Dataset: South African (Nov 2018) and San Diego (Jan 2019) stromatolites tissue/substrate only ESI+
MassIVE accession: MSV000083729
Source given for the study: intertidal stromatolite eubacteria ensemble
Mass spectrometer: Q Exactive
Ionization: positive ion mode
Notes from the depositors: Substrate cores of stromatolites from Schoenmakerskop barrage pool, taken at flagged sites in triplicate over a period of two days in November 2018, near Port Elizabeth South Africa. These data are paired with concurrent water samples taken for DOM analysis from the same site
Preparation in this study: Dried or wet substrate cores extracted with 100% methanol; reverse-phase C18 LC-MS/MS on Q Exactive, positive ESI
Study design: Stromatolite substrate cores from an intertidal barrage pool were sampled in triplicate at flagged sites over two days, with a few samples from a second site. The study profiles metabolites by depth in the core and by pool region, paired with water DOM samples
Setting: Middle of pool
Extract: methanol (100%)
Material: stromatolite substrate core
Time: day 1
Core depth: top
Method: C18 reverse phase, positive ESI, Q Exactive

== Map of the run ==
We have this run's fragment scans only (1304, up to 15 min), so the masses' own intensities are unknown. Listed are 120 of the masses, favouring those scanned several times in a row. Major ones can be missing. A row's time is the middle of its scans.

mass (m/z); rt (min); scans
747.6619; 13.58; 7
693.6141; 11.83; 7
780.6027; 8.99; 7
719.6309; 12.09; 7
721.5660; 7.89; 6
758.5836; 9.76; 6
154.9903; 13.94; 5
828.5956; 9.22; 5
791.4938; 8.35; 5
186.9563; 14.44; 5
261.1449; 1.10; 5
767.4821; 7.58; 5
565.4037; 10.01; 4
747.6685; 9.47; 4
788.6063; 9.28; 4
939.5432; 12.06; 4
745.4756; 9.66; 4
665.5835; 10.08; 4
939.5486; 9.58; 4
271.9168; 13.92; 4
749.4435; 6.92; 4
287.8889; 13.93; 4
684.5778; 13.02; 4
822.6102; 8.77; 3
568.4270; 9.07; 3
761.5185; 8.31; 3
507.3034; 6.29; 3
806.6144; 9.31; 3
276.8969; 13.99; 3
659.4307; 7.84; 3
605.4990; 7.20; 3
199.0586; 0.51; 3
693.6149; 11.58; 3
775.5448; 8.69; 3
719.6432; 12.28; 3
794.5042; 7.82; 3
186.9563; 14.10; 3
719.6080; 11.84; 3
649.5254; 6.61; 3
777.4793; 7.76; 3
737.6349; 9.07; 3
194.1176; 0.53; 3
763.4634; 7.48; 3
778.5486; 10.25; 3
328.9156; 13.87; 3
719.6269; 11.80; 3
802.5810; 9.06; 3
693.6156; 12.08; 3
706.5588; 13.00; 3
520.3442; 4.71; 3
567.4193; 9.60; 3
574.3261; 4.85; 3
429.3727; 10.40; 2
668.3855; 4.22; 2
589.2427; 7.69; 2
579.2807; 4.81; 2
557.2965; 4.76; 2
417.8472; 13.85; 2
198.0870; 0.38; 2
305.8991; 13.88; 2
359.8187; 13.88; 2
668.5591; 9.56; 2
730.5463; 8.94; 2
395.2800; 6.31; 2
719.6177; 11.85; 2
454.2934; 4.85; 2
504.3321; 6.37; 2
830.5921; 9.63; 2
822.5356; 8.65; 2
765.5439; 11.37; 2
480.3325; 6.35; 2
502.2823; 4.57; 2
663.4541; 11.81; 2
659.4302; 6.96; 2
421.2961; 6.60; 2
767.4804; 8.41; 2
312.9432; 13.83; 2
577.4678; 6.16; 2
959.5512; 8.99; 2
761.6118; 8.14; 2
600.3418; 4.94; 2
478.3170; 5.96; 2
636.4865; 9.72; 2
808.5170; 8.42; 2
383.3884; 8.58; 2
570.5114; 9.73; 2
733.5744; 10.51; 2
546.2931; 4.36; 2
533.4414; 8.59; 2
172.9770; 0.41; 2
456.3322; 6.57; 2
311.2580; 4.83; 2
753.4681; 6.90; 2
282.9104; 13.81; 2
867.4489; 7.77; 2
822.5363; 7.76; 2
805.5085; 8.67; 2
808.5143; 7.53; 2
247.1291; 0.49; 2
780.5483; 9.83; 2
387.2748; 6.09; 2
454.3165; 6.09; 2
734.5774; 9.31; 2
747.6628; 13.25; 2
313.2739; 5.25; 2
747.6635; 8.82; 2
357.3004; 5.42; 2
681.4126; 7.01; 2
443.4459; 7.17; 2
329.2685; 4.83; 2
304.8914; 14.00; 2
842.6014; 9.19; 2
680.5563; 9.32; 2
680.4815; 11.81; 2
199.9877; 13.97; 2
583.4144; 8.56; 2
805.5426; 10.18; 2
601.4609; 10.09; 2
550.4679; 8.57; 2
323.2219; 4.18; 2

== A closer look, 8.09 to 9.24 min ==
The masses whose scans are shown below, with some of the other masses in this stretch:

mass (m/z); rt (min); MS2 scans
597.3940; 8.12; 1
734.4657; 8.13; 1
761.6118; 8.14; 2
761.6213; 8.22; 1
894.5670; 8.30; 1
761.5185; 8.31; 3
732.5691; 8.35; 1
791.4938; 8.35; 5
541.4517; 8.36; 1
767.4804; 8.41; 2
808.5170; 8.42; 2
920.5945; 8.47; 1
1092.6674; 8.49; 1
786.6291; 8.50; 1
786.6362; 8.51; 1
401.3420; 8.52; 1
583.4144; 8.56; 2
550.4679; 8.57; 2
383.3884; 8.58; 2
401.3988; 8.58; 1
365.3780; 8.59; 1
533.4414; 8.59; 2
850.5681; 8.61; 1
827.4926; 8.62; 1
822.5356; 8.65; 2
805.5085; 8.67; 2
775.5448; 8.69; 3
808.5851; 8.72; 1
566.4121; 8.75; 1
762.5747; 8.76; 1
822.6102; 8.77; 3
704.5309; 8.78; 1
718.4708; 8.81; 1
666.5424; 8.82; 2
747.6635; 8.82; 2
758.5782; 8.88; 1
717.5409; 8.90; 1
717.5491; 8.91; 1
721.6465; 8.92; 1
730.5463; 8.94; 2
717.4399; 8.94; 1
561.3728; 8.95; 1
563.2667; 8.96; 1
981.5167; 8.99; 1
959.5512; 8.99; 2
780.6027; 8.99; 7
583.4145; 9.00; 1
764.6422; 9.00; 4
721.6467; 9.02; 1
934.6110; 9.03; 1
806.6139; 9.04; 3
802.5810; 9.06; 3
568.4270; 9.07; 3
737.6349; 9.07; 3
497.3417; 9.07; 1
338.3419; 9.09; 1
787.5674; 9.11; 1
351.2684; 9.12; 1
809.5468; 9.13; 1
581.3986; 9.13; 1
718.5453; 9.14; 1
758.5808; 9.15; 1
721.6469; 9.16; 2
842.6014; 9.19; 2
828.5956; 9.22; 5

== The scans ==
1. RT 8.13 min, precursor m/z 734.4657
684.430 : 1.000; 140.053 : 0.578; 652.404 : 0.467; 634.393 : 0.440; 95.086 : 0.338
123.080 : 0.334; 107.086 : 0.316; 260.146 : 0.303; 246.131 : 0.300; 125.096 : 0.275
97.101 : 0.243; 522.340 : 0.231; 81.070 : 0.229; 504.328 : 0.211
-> Low-mass fragments fit 123.080 C8H11O+, 107.086 C8H11+, 97.101 C7H13+, 95.086 C7H11+, 81.070 C6H9+.

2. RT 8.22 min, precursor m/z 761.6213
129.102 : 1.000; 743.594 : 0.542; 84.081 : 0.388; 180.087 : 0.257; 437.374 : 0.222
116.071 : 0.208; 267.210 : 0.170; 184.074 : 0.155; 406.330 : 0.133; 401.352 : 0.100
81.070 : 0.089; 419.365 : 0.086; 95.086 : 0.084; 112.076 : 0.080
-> Low-mass fragments fit 129.102 C6H13N2O+, 116.071 C5H10NO2+, 112.076 C6H10NO+, 95.086 C7H11+, 84.081 C5H10N+, 81.070 C6H9+.

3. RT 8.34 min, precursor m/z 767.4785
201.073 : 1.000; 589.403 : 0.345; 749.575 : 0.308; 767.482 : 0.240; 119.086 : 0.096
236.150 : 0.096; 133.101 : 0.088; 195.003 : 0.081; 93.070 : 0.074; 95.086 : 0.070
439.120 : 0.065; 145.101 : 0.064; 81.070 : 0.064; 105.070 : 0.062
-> Low-mass fragments fit 145.101 C11H13+, 133.101 C10H13+, 119.086 C9H11+, 105.070 C8H9+, 95.086 C7H11+, 93.070 C7H9+, 81.070 C6H9+.

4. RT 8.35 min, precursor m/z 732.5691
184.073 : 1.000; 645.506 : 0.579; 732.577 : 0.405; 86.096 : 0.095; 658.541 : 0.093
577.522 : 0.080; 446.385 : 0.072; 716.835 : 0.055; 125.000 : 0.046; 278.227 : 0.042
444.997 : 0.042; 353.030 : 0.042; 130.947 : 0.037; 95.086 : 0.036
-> A weak lead: SM 34:3;O3, C39H75N2O7P, [M+NH4]+. This scan alone may not settle the call. Estimated probability 0.62.
Peak assignments:
- 184.073 C5H15NO4P+
- 125.000 C2H6O4P+
- 86.096 C5H12N+

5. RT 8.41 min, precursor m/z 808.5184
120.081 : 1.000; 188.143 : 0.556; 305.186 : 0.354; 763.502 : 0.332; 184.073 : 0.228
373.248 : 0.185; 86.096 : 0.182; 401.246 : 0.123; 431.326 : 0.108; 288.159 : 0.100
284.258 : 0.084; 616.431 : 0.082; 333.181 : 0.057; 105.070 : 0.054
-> Best ion formula, uncertain: C45H70N5O8+. Estimated probability 0.70.
Peak assignments:
- 763.502 C44H67N4O7+
- 616.431 C35H58N3O6+
- 431.326 C26H43N2O3+
- 401.246 C26H31N3O+•
- 373.248 C22H33N2O3+
- 333.181 C18H25N2O4+
- 305.186 C17H25N2O3+
- 288.159 C17H22NO3+
- 284.258 C17H34NO2+
- 188.143 C13H18N+
- 120.081 C8H10N+
- 105.070 C8H9+
- 86.096 C5H12N+

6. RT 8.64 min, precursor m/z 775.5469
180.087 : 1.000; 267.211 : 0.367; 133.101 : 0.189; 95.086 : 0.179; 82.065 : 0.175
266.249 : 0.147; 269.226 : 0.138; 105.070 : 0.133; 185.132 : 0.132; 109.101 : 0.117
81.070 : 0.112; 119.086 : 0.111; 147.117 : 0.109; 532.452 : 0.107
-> Low-mass fragments fit 147.117 C11H15+, 133.101 C10H13+, 119.086 C9H11+, 109.101 C8H13+, 105.070 C8H9+, 95.086 C7H11+, 82.065 C5H8N+, 81.070 C6H9+.

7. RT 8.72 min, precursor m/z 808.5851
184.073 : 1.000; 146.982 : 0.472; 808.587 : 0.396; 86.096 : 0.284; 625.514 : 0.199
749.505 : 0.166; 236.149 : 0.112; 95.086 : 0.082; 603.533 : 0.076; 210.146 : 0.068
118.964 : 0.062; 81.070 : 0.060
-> Best ion formula, uncertain: C44H84NNaO8P+. Estimated probability 0.77. Class: Glycerophospholipids.
Peak assignments:
- 808.587 precursor
- 236.149 C10H22NO5+
- 210.146 C10H21NNaO2+
- 146.982 C2H5NaO4P+
- 95.086 C7H11+
- 86.096 C5H12N+
- 81.070 C6H9+

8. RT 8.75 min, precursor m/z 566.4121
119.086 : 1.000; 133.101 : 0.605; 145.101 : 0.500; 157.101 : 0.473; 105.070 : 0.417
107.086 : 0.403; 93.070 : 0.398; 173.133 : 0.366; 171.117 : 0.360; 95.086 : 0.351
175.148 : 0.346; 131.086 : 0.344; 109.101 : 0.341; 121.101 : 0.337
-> Ranked ion formulas (unconfirmed): C36H57NO2P+ 0.11. Low-mass fragments fit 173.133 C13H17+, 171.117 C13H15+, 157.101 C12H13+, 145.101 C11H13+, 133.101 C10H13+, 131.086 C10H11+, 121.101 C9H13+, 119.086 C9H11+, 109.101 C8H13+, 107.086 C8H11+, 105.070 C8H9+, 95.086 C7H11+, 93.070 C7H9+.

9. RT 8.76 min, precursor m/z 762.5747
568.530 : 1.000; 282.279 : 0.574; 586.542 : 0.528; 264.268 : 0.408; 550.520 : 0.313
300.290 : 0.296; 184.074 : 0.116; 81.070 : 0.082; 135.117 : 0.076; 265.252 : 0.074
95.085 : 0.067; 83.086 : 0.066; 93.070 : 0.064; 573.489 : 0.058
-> Best ion formula, uncertain: C41H80NO11+. Estimated probability 0.54.
Peak assignments:
- 586.542 C35H72NO5+
- 568.530 C35H70NO4+
- 550.520 C35H68NO3+
- 300.290 C18H38NO2+
- 282.279 C18H36NO+
- 265.252 C18H33O+
- 264.268 C18H34N+
- 135.117 C10H15+
- 95.085 C7H11+
- 93.070 C7H9+
- 83.086 C6H11+
- 81.070 C6H9+

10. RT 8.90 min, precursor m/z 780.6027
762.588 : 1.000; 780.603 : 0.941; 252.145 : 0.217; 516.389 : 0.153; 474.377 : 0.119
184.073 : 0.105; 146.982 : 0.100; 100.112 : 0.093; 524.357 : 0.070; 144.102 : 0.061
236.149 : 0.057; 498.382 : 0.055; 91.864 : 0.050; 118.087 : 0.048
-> Low-mass fragments fit 144.102 C7H14NO2+, 100.112 C6H14N+.

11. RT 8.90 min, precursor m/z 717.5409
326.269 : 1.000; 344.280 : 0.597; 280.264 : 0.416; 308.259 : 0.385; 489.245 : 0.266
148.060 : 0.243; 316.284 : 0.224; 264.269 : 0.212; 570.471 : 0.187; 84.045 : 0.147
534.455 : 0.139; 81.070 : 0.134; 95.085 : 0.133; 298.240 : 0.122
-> Ranked ion formulas (unconfirmed): C42H73N2O7+ 0.41. Low-mass fragments fit 95.085 C7H11+, 84.045 C4H6NO+, 81.070 C6H9+.

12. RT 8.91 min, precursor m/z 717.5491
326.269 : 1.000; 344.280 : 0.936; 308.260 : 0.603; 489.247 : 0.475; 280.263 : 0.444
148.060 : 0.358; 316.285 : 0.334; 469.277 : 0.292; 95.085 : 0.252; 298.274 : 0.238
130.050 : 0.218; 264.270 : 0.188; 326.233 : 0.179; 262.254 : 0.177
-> Low-mass fragments fit 130.050 C5H8NO3+, 95.085 C7H11+.

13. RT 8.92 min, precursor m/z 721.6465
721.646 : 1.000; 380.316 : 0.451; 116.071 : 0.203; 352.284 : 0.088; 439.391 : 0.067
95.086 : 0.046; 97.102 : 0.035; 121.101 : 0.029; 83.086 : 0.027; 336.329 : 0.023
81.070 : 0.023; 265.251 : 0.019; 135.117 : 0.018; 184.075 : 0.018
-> Ranked ion formulas (unconfirmed): C44H85N2O5+ 0.69. Under C44H85N2O5+: fragment formulas: 439.391 C26H51N2O3+, 380.316 C23H42NO3+, 352.284 C21H38NO3+, 121.101 C9H13+, 116.071 C5H10NO2+, 97.102 C7H13+, 95.086 C7H11+, 83.086 C6H11+, 81.070 C6H9+.

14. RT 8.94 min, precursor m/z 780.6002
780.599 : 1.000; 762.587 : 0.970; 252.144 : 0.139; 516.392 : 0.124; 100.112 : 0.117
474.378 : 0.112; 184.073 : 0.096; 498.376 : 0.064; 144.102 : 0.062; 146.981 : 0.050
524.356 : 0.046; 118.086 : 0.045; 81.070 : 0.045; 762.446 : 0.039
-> Low-mass fragments fit 144.102 C7H14NO2+, 100.112 C6H14N+.

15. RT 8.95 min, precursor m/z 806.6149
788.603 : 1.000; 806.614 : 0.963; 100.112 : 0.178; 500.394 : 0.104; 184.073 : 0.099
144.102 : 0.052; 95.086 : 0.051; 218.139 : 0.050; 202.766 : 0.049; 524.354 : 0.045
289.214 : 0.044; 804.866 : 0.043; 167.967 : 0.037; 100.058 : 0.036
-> Losses from the precursor: H2O to 788.603. Low-mass fragments fit 144.102 C7H14NO2+, 100.112 C6H14N+, 95.086 C7H11+.

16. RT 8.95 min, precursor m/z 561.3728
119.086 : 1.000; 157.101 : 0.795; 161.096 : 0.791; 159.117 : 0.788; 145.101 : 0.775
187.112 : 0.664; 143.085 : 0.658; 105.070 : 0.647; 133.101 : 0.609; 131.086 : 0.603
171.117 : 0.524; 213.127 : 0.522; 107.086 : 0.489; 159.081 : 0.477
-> Best ion formula, uncertain: C40H49O2+. Estimated probability 0.78. Class: Prenol lipids.
Peak assignments:
- 213.127 C15H17O+
- 187.112 C13H15O+
- 171.117 C13H15+
- 161.096 C11H13O+
- 159.117 C12H15+
- 159.081 C11H11O+
- 157.101 C12H13+
- 145.101 C11H13+
- 143.085 C11H11+
- 133.101 C10H13+
- 131.086 C10H11+
- 119.086 C9H11+
- 107.086 C8H11+
- 105.070 C8H9+

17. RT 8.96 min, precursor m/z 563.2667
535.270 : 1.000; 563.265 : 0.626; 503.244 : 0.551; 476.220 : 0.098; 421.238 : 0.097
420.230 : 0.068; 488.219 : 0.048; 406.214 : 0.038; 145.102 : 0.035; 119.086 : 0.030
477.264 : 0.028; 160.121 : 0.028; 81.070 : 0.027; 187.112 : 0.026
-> Best ion formula, uncertain: C34H35N4O4+. Estimated probability 0.82. Class: Tetrapyrroles and derivatives.
Structure candidates for C34H34N4O4 [M+H]+, most likely first:
- C=CC1=C(C)c2cc3[nH]c(cc4nc(cc5[nH]c(cc1n2)c(C)c5CCC(=O)O)C(CCOC=O)=C4C)c(C)c3C=C, p=20%
- other, p=80%
Peak assignments:
- 563.265 precursor
- 535.270 C33H35N4O3+
- 503.244 C32H31N4O2+

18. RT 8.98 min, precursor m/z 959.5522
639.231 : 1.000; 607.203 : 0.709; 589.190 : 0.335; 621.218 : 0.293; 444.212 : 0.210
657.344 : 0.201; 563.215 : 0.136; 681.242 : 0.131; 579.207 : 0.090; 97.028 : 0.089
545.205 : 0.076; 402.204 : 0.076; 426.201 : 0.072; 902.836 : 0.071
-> Low-mass fragments fit 97.028 C5H5O2+.

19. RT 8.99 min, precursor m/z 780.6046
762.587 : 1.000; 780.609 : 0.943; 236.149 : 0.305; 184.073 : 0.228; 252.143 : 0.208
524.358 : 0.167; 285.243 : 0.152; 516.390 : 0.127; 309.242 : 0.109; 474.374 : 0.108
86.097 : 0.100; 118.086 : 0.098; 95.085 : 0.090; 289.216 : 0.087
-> Low-mass fragments fit 118.086 C5H12NO2+, 95.085 C7H11+, 86.097 C5H12N+.

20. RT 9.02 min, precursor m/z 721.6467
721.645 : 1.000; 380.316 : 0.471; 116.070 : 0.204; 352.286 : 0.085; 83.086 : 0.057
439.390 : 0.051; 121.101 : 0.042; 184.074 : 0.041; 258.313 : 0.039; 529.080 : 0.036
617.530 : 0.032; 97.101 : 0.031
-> Ranked ion formulas (unconfirmed): C44H85N2O5+ 0.54. Under C44H85N2O5+: fragment formulas: 439.390 C26H51N2O3+, 380.316 C23H42NO3+, 352.286 C21H38NO3+, 121.101 C9H13+, 116.070 C5H10NO2+, 97.101 C7H13+, 83.086 C6H11+.

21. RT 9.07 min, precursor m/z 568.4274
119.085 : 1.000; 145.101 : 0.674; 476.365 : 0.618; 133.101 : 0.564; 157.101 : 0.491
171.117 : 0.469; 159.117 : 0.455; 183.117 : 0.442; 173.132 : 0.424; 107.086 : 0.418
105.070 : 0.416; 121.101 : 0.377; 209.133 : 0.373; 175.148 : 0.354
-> Ranked ion formulas (unconfirmed): C36H59NO2P+ 0.13. Low-mass fragments fit 173.132 C13H17+, 171.117 C13H15+, 159.117 C12H15+, 157.101 C12H13+, 145.101 C11H13+, 133.101 C10H13+, 121.101 C9H13+, 119.085 C9H11+, 107.086 C8H11+, 105.070 C8H9+.

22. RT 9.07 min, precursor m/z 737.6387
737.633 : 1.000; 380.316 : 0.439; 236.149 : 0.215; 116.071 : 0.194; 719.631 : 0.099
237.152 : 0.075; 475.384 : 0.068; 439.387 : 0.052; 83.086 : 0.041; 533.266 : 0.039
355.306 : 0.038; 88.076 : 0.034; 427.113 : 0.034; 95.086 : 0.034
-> Low-mass fragments fit 116.071 C5H10NO2+, 95.086 C7H11+, 88.076 C4H10NO+, 83.086 C6H11+.

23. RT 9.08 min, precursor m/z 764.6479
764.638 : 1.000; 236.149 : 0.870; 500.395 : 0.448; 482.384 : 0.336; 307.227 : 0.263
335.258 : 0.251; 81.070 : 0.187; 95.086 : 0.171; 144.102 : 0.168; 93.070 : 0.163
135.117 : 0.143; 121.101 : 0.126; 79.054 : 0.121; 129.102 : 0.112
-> Low-mass fragments fit 144.102 C7H14NO2+, 135.117 C10H15+, 129.102 C6H13N2O+, 121.101 C9H13+, 95.086 C7H11+, 93.070 C7H9+, 81.070 C6H9+, 79.054 C6H7+.

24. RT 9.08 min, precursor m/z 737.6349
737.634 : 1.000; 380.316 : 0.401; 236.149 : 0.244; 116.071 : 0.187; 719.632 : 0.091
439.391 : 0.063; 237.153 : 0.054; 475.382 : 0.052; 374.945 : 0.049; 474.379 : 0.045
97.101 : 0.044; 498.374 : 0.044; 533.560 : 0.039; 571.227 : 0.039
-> Low-mass fragments fit 116.071 C5H10NO2+, 97.101 C7H13+.

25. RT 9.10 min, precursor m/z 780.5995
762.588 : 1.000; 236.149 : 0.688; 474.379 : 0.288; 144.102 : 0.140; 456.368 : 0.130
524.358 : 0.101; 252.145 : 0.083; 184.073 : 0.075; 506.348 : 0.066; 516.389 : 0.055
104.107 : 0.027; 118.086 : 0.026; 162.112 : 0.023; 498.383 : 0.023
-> Losses from the precursor: H2O to 762.588. Low-mass fragments fit 144.102 C7H14NO2+.

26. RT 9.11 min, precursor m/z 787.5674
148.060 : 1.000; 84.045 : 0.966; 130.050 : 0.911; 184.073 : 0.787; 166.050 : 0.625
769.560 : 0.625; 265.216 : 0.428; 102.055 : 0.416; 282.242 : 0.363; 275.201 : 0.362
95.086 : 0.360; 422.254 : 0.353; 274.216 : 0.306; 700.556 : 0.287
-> Low-mass fragments fit 130.050 C5H8NO3+, 102.055 C4H8NO2+, 95.086 C7H11+, 84.045 C4H6NO+.

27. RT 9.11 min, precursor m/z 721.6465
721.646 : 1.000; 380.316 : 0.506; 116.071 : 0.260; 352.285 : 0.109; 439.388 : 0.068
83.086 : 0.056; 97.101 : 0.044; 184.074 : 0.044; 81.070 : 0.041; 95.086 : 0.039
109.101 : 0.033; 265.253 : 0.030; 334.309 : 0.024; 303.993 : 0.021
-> Ranked ion formulas (unconfirmed): C44H85N2O5+ 0.61. Under C44H85N2O5+: fragment formulas: 439.388 C26H51N2O3+, 380.316 C23H42NO3+, 352.285 C21H38NO3+, 334.309 C22H40NO+, 265.253 C18H33O+, 116.071 C5H10NO2+, 109.101 C8H13+, 97.101 C7H13+, 95.086 C7H11+, 83.086 C6H11+, 81.070 C6H9+.

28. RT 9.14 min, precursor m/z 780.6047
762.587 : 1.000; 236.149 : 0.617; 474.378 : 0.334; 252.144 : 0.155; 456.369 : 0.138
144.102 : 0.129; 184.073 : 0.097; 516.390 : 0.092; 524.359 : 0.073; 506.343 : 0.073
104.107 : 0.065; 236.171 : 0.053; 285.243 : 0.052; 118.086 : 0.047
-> Low-mass fragments fit 144.102 C7H14NO2+, 104.107 C5H14NO+.

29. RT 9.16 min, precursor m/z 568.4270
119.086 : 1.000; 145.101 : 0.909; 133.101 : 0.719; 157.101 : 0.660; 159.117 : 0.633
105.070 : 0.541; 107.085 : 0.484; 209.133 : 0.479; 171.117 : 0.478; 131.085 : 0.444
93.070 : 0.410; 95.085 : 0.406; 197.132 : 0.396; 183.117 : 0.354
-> Ranked ion formulas (unconfirmed): C38H54N3O+ 0.31. Low-mass fragments fit 171.117 C13H15+, 159.117 C12H15+, 157.101 C12H13+, 145.101 C11H13+, 133.101 C10H13+, 131.085 C10H11+, 119.086 C9H11+, 107.085 C8H11+, 105.070 C8H9+, 95.085 C7H11+, 93.070 C7H9+.

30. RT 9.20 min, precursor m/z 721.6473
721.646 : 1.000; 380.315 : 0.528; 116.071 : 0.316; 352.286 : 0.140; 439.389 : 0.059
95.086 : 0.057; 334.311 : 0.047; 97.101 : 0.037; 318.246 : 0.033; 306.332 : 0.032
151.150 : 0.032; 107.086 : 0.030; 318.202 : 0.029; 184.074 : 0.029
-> Ranked ion formulas (unconfirmed): C44H85N2O5+ 0.24. Low-mass fragments fit 116.071 C5H10NO2+, 107.086 C8H11+, 97.101 C7H13+, 95.086 C7H11+.

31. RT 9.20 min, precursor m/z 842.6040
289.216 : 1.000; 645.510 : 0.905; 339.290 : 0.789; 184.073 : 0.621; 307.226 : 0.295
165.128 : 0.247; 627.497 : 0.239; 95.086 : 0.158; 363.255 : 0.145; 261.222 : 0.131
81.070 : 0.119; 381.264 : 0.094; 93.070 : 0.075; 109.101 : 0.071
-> Low-mass fragments fit 165.128 C11H17O+, 109.101 C8H13+, 95.086 C7H11+, 93.070 C7H9+, 81.070 C6H9+.

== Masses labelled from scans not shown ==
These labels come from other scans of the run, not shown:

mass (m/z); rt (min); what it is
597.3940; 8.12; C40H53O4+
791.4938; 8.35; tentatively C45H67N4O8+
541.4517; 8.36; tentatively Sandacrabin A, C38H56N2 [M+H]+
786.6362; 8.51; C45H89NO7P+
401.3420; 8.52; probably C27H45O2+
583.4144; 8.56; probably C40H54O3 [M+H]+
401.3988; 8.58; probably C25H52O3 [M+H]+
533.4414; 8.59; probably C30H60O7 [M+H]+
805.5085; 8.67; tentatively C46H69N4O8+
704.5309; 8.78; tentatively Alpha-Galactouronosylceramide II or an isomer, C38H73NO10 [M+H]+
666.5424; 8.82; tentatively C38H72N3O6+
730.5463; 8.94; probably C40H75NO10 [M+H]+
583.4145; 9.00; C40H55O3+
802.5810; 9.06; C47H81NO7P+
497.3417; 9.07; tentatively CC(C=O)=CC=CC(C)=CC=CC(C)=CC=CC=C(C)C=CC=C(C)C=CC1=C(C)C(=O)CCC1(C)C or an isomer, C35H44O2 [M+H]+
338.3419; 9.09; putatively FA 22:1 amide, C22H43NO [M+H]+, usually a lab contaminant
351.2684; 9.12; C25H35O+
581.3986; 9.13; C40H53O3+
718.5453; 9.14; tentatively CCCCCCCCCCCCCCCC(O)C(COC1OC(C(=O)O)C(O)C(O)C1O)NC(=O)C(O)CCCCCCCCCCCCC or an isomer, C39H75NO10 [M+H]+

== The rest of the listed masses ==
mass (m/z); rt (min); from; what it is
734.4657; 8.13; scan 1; unlabelled
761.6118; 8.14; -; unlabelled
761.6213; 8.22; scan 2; unlabelled
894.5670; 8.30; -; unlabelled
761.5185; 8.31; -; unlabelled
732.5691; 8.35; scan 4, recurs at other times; tentatively SM 34:3;O3, C39H75N2O7P [M+NH4]+ (perhaps background, or a peak's tail)
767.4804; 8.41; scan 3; unlabelled
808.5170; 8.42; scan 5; tentatively C45H70N5O8+
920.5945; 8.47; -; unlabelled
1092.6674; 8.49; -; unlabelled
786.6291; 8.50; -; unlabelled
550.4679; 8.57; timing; probably [M+NH4]+ of the molecule that gives 533.4414 (C30H60O7)
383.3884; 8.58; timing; probably [M+H-H2O]+ of the molecule that gives 401.3988 (C25H52O3)
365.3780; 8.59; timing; probably [M+H-2H2O]+ of the molecule that gives 401.3988 (C25H52O3)
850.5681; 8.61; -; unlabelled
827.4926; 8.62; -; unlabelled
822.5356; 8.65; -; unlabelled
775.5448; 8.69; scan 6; unlabelled
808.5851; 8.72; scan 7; tentatively C44H84NNaO8P+
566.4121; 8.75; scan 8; unlabelled
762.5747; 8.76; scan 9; tentatively C41H80NO11+
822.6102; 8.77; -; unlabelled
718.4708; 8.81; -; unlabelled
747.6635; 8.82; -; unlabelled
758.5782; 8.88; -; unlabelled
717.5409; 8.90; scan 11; unlabelled
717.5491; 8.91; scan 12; unlabelled
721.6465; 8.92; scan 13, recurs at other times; unlabelled (perhaps background, or a peak's tail)
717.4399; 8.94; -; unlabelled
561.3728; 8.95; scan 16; tentatively C40H49O2+
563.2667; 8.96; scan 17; tentatively C34H35N4O4+
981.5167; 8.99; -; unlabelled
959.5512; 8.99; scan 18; unlabelled
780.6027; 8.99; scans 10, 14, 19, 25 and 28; unlabelled
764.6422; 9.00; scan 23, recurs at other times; unlabelled (perhaps background, or a peak's tail)
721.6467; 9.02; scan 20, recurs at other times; unlabelled (perhaps background, or a peak's tail)
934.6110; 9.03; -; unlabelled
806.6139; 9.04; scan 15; unlabelled
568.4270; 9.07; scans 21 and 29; unlabelled
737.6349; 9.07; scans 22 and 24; unlabelled
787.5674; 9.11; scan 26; unlabelled
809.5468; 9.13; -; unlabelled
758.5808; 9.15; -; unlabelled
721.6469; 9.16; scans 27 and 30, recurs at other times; unlabelled (perhaps background, or a peak's tail)
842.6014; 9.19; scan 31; unlabelled
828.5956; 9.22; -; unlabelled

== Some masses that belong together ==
- At 8.58 min, 3 masses probably come from one molecule, C25H52O3: 401.3988 [M+H]+, 383.3884 [M+H-H2O]+ and 365.3780 [M+H-2H2O]+.
- At 8.59 min, 2 masses probably come from one molecule, C30H60O7: 533.4414 [M+H]+ and 550.4679 [M+NH4]+.